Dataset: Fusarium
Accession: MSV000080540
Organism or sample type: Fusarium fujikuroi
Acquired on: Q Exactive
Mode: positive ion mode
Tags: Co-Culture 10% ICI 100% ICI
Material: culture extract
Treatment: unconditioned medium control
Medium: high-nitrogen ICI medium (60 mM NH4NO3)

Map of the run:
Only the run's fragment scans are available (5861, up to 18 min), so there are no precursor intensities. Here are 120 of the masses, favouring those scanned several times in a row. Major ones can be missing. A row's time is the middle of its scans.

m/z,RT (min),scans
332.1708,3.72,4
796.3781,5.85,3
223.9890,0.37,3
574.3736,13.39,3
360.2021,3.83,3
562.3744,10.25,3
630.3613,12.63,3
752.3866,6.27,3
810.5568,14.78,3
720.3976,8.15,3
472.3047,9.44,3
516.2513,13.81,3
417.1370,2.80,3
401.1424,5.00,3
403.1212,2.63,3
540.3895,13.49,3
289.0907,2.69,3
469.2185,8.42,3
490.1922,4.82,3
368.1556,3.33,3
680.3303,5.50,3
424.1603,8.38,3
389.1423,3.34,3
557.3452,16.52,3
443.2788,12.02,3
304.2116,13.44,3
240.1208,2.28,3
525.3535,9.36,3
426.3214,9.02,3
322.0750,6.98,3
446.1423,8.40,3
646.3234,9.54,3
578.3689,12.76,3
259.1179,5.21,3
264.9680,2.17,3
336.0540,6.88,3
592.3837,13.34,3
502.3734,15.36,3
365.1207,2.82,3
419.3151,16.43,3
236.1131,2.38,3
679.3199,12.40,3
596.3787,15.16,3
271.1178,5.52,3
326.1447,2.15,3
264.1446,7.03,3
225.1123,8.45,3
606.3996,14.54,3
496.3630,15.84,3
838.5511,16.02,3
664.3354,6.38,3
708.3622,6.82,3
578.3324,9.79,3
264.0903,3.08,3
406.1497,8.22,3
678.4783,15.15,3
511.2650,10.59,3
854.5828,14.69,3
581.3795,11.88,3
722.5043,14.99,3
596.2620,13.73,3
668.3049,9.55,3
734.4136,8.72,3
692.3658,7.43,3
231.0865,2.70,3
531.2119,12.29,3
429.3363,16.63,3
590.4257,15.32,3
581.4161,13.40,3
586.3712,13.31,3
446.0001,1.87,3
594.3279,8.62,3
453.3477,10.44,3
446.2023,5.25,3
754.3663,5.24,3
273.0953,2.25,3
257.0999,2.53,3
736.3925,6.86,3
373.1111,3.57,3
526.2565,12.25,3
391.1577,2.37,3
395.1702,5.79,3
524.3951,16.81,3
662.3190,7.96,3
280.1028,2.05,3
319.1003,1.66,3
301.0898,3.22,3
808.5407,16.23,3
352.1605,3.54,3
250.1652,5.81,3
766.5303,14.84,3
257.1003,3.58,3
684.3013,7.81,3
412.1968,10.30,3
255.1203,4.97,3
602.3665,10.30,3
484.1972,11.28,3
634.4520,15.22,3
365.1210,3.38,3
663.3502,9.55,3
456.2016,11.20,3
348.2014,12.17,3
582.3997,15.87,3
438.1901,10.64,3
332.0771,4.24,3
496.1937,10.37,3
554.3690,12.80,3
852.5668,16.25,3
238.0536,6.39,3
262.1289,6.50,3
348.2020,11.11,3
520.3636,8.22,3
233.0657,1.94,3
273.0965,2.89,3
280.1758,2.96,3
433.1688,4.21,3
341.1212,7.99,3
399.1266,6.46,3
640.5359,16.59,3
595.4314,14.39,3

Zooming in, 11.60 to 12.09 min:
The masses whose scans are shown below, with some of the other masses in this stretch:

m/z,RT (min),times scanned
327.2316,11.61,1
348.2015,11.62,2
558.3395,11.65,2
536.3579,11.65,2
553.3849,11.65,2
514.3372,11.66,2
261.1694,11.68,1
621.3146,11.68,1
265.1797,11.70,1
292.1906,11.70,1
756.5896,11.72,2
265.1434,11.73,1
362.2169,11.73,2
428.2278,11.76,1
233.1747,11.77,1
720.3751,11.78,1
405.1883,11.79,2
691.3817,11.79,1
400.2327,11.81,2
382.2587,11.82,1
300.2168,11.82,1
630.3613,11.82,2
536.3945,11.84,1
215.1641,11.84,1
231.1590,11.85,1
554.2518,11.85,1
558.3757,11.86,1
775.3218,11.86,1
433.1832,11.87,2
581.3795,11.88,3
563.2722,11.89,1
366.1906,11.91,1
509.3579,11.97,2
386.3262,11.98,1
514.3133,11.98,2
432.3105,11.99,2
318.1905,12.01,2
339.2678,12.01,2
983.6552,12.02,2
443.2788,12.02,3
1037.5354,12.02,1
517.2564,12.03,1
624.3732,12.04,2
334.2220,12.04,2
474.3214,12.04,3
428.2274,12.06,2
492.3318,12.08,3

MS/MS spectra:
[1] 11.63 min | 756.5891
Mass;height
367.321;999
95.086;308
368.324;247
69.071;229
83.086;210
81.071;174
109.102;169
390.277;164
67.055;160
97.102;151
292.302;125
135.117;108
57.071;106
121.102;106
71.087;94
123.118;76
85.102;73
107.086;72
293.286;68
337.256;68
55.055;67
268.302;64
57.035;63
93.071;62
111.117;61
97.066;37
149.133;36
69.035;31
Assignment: Ion C43H83NO7P+, likely [M+H]+ of C43H82NO7P; structure open. Confidence 0.98. Class: Glycerophospholipids.
Peaks:
  57.035 C3H5O+
  57.071 C4H9+
  67.055 C5H7+
  69.071 C5H9+
  71.087 C5H11+
  81.071 C6H9+
  83.086 C6H11+
  85.102 C6H13+
  93.071 C7H9+
  95.086 C7H11+
  97.102 C7H13+
  107.086 C8H11+
  109.102 C8H13+
  111.117 C8H15+
  121.102 C9H13+
  123.118 C9H15+
  135.117 C10H15+
  268.302 C18H38N+
  293.286 C20H37O+
  367.321 C23H43O3+
  390.277 C20H41NO4P+

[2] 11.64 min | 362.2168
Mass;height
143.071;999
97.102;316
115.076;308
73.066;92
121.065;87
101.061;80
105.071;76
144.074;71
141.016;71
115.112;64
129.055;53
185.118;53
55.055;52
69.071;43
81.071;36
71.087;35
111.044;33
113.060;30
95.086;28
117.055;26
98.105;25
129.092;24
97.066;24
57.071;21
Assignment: Ion C17H32NO7+, likely [M+NH4]+ of C17H28O7; structure open. Confidence 0.93.
Peaks:
  55.055 C4H7+
  69.071 C5H9+
  73.066 C4H9O+
  97.102 C7H13+
  101.061 C5H9O2+
  105.071 C8H9+
  115.076 C6H11O2+
  115.112 C7H15O+
  121.065 C8H9O+
  129.055 C6H9O3+
  185.118 C10H17O3+

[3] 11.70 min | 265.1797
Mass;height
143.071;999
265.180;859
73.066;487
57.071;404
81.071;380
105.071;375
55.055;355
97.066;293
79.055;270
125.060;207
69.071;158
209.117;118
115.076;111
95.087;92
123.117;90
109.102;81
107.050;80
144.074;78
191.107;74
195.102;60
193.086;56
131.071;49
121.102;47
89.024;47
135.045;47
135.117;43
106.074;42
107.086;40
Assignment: Ion C16H25O3+, likely [M+H]+ of C16H24O3; structure open. Confidence 0.82.
Peaks:
  69.071 C5H9+
  73.066 C4H9O+
  79.055 C6H7+
  81.071 C6H9+
  89.024 C3H5O3+
  95.087 C7H11+
  97.066 C6H9O+
  105.071 C8H9+
  107.050 C7H7O+
  107.086 C8H11+
  109.102 C8H13+
  115.076 C6H11O2+
  121.102 C9H13+
  123.117 C9H15+
  125.060 C7H9O2+
  131.071 C6H11O3+
  135.045 C8H7O2+
  135.117 C10H15+
  191.107 C12H15O2+ loss of C4H10O
  193.086 C11H13O3+ loss of C5H12
  195.102 C11H15O3+ loss of C5H10
  209.117 C12H17O3+ loss of C4H8
  265.180 precursor

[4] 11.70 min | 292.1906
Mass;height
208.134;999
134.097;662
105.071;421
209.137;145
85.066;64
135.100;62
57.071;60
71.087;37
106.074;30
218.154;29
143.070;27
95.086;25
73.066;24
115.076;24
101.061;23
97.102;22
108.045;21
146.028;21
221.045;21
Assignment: Ion C17H26NO3+, likely [M+H]+ of C17H25NO3; structure open. Confidence 0.99. Class: Carboxylic acids and derivatives.
Peaks:
  57.071 C4H9+
  85.066 C5H9O+
  105.071 C8H9+
  134.097 C9H12N+
  208.134 C12H18NO2+ loss of C5H8O

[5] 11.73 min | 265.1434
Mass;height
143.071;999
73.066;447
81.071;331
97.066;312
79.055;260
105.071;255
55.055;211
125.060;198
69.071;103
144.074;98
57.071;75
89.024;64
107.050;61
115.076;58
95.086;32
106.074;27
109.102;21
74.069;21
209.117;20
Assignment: Ion C15H21O4+, likely [M+H]+ of C15H20O4; structure open. Confidence 0.96.
Peaks:
  55.055 C4H7+
  57.071 C4H9+
  69.071 C5H9+
  73.066 C4H9O+
  79.055 C6H7+
  81.071 C6H9+
  89.024 C3H5O3+
  97.066 C6H9O+
  105.071 C8H9+
  107.050 C7H7O+
  115.076 C6H11O2+
  125.060 C7H9O2+

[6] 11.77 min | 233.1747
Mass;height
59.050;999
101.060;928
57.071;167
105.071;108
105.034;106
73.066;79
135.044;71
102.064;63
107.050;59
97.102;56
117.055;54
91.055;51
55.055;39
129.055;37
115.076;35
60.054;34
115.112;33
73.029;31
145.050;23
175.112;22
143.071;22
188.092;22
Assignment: Ion C12H25O4+, likely [M+H]+ of C12H24O4; structure open. Confidence 0.90.
Peaks:
  57.071 C4H9+
  59.050 C3H7O+
  73.066 C4H9O+
  91.055 C7H7+
  97.102 C7H13+
  101.060 C5H9O2+
  105.071 C8H9+
  107.050 C7H7O+
  117.055 C5H9O3+

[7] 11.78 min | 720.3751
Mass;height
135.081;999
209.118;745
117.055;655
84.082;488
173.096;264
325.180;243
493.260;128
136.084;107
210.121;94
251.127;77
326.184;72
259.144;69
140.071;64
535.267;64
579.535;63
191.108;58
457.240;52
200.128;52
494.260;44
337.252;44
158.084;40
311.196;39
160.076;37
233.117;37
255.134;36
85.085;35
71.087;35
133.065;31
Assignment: The ion is C41H54NO10+. Confidence 0.94.
Peaks:
  117.055 C5H9O3+
  135.081 C9H11O+
  173.096 C12H13O+
  191.108 C12H15O2+
  200.128 C10H18NO3+
  209.118 C12H17O3+
  251.127 C14H19O4+
  325.180 C21H25O3+
  337.252 C24H33O+
  457.240 C30H33O4+
  493.260 C30H37O6+

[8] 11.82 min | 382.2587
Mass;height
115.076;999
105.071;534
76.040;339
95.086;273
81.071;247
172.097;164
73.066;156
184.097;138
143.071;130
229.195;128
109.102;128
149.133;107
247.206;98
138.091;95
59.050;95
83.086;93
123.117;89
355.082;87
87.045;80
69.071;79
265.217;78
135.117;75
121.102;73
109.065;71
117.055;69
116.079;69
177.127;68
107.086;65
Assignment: Best ion formula, uncertain: C21H36NO5+. Confidence 0.89.
Peaks:
  69.071 C5H9+
  73.066 C4H9O+
  76.040 C2H6NO2+
  81.071 C6H9+
  83.086 C6H11+
  87.045 C4H7O2+
  95.086 C7H11+
  105.071 C8H9+
  107.086 C8H11+
  109.065 C7H9O+
  109.102 C8H13+
  115.076 C6H11O2+
  117.055 C5H9O3+
  121.102 C9H13+
  123.117 C9H15+
  135.117 C10H15+
  138.091 C8H12NO+
  149.133 C11H17+
  172.097 C8H14NO3+
  177.127 C12H17O+
  184.097 C9H14NO3+
  229.195 C17H25+
  247.206 C17H27O+
  265.217 C17H29O2+
Chance of each structure for C21H32O5 [M+NH4]+:
  C=C1CCC2C(C)(CO)C(O)CCC2(C)C1CC=C1C(=O)OCC1OC, p=0.19
  C=C1CCC2C(C)(CO)C(O)CCC2(C)C1CC(OC)C1=CCOC1=O, p=0.08
  C=C1CCC2C(C)(CCC(C)(O)C2(C)CO)C1CC=C1C(=O)OCC1O, p=0.07
  C=C1C(C)CC2C(C)(CO)C(O)CCC2(C)C1CC=C1C(=O)OCC1O, p=0.05
  not listed, p=0.61

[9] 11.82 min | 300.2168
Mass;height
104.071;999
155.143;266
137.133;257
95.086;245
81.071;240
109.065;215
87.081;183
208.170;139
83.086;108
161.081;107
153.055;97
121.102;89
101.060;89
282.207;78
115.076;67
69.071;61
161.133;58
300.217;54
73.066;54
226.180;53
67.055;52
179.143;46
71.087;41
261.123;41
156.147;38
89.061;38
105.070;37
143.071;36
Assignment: Ion C16H30NO4+, likely [M+H]+ of C16H29NO4; structure open. Confidence 0.91.
Peaks:
  67.055 C5H7+
  69.071 C5H9+
  71.087 C5H11+
  73.066 C4H9O+
  81.071 C6H9+
  83.086 C6H11+
  87.081 C5H11O+
  95.086 C7H11+
  101.060 C5H9O2+
  104.071 C4H10NO2+
  109.065 C7H9O+
  115.076 C6H11O2+
  121.102 C9H13+
  137.133 C10H17+
  153.055 C8H9O3+
  155.143 C10H19O+
  161.081 C7H13O4+
  161.133 C12H17+
  179.143 C12H19O+
  208.170 C13H22NO+ loss of C3H8O3
  226.180 C13H24NO2+ loss of C3H6O2
  282.207 C16H28NO3+ loss of H2O
  300.217 precursor

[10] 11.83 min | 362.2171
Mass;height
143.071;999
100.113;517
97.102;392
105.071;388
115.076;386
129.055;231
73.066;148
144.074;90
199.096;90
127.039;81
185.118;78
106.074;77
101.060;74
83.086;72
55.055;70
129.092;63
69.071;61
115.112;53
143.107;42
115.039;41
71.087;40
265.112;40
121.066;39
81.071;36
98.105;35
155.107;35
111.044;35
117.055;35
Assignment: The ion is C17H32NO7+. Confidence 0.98.
Peaks:
  55.055 C4H7+
  69.071 C5H9+
  71.087 C5H11+
  73.066 C4H9O+
  83.086 C6H11+
  97.102 C7H13+
  101.060 C5H9O2+
  105.071 C8H9+
  115.039 C5H7O3+
  115.076 C6H11O2+
  115.112 C7H15O+
  127.039 C6H7O3+
  129.055 C6H9O3+
  129.092 C7H13O2+
  143.107 C8H15O2+
  185.118 C10H17O3+
  199.096 C10H15O4+

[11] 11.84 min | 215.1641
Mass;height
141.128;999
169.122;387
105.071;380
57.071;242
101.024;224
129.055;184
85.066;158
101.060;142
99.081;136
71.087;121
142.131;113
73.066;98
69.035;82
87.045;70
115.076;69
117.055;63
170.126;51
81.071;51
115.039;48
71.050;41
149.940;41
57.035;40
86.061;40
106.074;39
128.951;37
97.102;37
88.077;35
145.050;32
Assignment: Ion C12H23O3+, likely [M+H]+ of C12H22O3; structure open. Confidence 0.98.
Peaks:
  57.071 C4H9+
  69.035 C4H5O+
  71.050 C4H7O+
  71.087 C5H11+
  73.066 C4H9O+
  81.071 C6H9+
  85.066 C5H9O+
  87.045 C4H7O2+
  99.081 C6H11O+
  101.024 C4H5O3+
  101.060 C5H9O2+
  105.071 C8H9+
  115.039 C5H7O3+
  115.076 C6H11O2+
  117.055 C5H9O3+ loss of C7H14
  129.055 C6H9O3+ loss of C6H14
  141.128 C9H17O+ loss of C3H6O2
  169.122 C10H17O2+ loss of C2H6O
Chance of each structure for C12H22O3 [M+H]+:
  ethyl 5-oxodecanoate, CCCCCC(=O)CCCC(=O)OCC, p=0.42
  not listed, p=0.58

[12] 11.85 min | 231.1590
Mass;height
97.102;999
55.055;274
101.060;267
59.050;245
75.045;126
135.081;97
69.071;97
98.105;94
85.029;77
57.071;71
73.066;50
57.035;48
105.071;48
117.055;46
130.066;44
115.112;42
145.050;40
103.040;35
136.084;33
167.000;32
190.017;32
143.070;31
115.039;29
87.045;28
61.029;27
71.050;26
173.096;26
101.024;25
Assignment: Ion C12H23O4+, likely [M+H]+ of C12H22O4; structure open. Confidence 0.78.
Peaks:
  55.055 C4H7+
  57.071 C4H9+
  59.050 C3H7O+
  69.071 C5H9+
  73.066 C4H9O+
  75.045 C3H7O2+
  85.029 C4H5O2+
  97.102 C7H13+
  101.060 C5H9O2+
  105.071 C8H9+
  115.112 C7H15O+
  117.055 C5H9O3+
  135.081 C9H11O+

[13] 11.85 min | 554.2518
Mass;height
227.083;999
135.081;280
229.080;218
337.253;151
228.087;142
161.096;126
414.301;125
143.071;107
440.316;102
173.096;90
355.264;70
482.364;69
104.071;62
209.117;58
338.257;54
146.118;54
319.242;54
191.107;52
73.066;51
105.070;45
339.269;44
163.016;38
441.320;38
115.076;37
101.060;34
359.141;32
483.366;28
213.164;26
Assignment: Best ion formula, uncertain: C28H41ClNO8+. Confidence 0.68.
Peaks:
  73.066 C4H9O+
  105.070 C8H9+
  135.081 C9H11O+
  161.096 C11H13O+
  173.096 C12H13O+
  191.107 C12H15O2+
  227.083 C12H16ClO2+
  337.253 C24H33O+
  339.269 C24H35O+
  355.264 C24H35O2+
  414.301 C26H40NO3+

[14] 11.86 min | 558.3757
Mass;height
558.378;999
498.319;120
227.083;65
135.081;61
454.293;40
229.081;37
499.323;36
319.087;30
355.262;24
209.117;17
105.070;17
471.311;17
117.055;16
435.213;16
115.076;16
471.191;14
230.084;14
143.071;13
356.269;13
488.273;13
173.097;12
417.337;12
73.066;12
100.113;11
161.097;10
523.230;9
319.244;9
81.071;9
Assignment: Ion C31H53NNaO6+, likely [M+Na]+ of C31H53NO6; structure open. Another ion of the same compound would help confirm this. Confidence 0.87.
Peaks:
  73.066 C4H9O+
  81.071 C6H9+
  100.113 C6H14N+
  105.070 C8H9+
  115.076 C6H11O2+
  117.055 C5H9O3+
  135.081 C9H11O+
  161.097 C11H13O+
  173.097 C12H13O+
  355.262 C22H36NaO2+
  356.269 C22H37NaO2+•
  417.337 C27H45O3+
  454.293 C26H41NNaO4+
  498.319 C28H45NNaO5+ loss of C3H8O
  558.378 precursor

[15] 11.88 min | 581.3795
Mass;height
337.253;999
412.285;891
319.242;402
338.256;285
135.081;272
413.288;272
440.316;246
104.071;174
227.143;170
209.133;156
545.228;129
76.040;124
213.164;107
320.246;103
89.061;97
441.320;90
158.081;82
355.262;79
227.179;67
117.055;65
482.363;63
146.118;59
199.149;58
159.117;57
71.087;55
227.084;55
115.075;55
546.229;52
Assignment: Best ion formula, uncertain: C31H53N2O8+. Another ion of the same compound would help confirm this. Confidence 0.85.
Peaks:
  71.087 C5H11+
  76.040 C2H6NO2+
  104.071 C4H10NO2+
  115.075 C6H11O2+
  117.055 C5H9O3+
  135.081 C9H11O+
  146.118 C7H16NO2+
  158.081 C7H12NO3+
  159.117 C12H15+
  199.149 C15H19+
  209.133 C16H17+
  213.164 C16H21+
  227.143 C16H19O+
  319.242 C24H31+
  412.285 C23H40O6+•
  440.316 C28H42NO3+

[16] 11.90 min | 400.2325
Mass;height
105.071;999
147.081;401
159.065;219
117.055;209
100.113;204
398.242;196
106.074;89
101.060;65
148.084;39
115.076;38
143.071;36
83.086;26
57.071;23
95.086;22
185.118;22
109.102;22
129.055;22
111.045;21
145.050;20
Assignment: The ion is C20H34NO7+. Confidence 0.93.
Peaks:
  101.060 C5H9O2+
  105.071 C8H9+
  117.055 C5H9O3+
  147.081 C10H11O+
  159.065 C7H11O4+

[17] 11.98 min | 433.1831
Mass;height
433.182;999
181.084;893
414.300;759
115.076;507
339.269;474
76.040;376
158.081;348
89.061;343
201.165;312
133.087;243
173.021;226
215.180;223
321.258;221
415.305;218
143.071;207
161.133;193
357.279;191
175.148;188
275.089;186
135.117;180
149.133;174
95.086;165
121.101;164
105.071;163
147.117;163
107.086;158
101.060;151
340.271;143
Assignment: Best ion formula, uncertain: C21H30NaO8+. Confidence 0.81.
Peaks:
  89.061 C4H9O2+
  95.086 C7H11+
  101.060 C5H9O2+
  105.071 C8H9+
  107.086 C8H11+
  115.076 C6H11O2+
  121.101 C9H13+
  133.087 C6H13O3+
  135.117 C10H15+
  147.117 C11H15+
  149.133 C11H17+
  161.133 C12H17+
  173.021 C8H6NaO3+
  175.148 C13H19+
  181.084 C8H14NaO3+
  201.165 C15H21+
  215.180 C16H23+
  275.089 C13H16NaO5+
  433.182 precursor

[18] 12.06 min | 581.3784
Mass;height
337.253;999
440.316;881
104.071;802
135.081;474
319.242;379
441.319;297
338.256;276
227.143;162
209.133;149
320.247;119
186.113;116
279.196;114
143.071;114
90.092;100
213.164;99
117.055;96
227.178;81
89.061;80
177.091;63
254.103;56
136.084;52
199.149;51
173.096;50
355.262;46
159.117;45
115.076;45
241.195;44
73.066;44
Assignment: Best ion formula, uncertain: C31H53N2O8+. Confidence 0.80.
Peaks:
  73.066 C4H9O+
  90.092 C4H12NO+
  104.071 C4H10NO2+
  115.076 C6H11O2+
  117.055 C5H9O3+
  135.081 C9H11O+
  159.117 C12H15+
  173.096 C12H13O+
  177.091 C11H13O2+
  186.113 C9H16NO3+
  199.149 C15H19+
  209.133 C16H17+
  213.164 C16H21+
  227.143 C16H19O+
  241.195 C18H25+
  254.103 C12H16NO5+
  279.196 C17H27O3+
  319.242 C24H31+
  440.316 C28H42NO3+

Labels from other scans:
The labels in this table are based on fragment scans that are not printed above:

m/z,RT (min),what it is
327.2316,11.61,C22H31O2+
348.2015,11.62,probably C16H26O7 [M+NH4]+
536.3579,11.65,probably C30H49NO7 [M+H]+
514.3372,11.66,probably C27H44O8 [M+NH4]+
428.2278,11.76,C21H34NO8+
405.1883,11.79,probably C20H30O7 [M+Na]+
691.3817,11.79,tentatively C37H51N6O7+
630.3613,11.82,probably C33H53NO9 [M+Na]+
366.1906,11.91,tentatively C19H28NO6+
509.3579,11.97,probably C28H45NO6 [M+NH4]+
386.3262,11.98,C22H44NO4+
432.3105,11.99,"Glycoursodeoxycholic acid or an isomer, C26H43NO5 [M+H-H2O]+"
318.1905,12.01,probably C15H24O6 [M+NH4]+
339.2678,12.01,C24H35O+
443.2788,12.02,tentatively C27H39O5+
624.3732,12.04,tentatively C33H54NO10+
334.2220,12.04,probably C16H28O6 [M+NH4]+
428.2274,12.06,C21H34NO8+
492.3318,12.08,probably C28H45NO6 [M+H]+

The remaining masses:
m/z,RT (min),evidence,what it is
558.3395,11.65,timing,probably [M+Na]+ of the molecule that gives 536.3579 (C30H49NO7)
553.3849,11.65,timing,probably [M+NH4]+ of the molecule that gives 536.3579 (C30H49NO7)
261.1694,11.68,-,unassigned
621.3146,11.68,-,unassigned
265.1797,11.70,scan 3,probably C16H24O3 [M+H]+
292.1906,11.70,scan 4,probably C17H25NO3 [M+H]+
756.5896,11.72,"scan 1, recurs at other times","probably C43H82NO7P [M+H]+ (perhaps background, or a peak's tail)"
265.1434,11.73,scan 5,probably C15H20O4 [M+H]+
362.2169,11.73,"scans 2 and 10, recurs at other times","probably C17H28O7 [M+NH4]+ (perhaps background, or a peak's tail)"
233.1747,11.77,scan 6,probably C12H24O4 [M+H]+
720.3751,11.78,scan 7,C41H54NO10+
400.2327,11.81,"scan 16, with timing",probably [M+NH4]+ of the molecule that gives 405.1883 (C20H30O7)
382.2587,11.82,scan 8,tentatively C21H36NO5+
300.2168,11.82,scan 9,probably C16H29NO4 [M+H]+
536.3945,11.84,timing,probably [M+H]+ of the molecule that gives 558.3757 (C31H53NO6)
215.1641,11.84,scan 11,probably C12H22O3 [M+H]+
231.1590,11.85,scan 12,probably C12H22O4 [M+H]+
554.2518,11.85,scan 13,tentatively C28H41ClNO8+
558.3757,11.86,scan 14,probably C31H53NO6 [M+Na]+
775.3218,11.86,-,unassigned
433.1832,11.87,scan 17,tentatively C21H30NaO8+
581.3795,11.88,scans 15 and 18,tentatively C31H53N2O8+
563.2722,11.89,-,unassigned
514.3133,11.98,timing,probably [M+Na]+ of the molecule that gives 509.3579 (C28H45NO6)
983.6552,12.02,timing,probably [2M+H]+ of the molecule that gives 492.3318 (C28H45NO6)
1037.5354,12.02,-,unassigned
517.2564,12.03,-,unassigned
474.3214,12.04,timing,probably [M+H-H2O]+ of the molecule that gives 492.3318 (C28H45NO6)

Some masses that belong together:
- At 11.65 min, 3 masses probably come from one molecule, C30H49NO7: 536.3579 [M+H]+, 558.3395 [M+Na]+ and 553.3849 [M+NH4]+.
- At 11.79 min, 2 masses probably come from one molecule, C20H30O7: 405.1883 [M+Na]+ and 400.2327 [M+NH4]+.
- At 11.86 min, 2 masses probably come from one molecule, C31H53NO6: 558.3757 [M+Na]+ and 536.3945 [M+H]+.
- At 11.97 min, 2 masses probably come from one molecule, C28H45NO6: 509.3579 [M+NH4]+ and 514.3133 [M+Na]+.
- At 12.08 min, 3 masses probably come from one molecule, C28H45NO6: 492.3318 [M+H]+, 474.3214 [M+H-H2O]+ and 983.6552 [2M+H]+.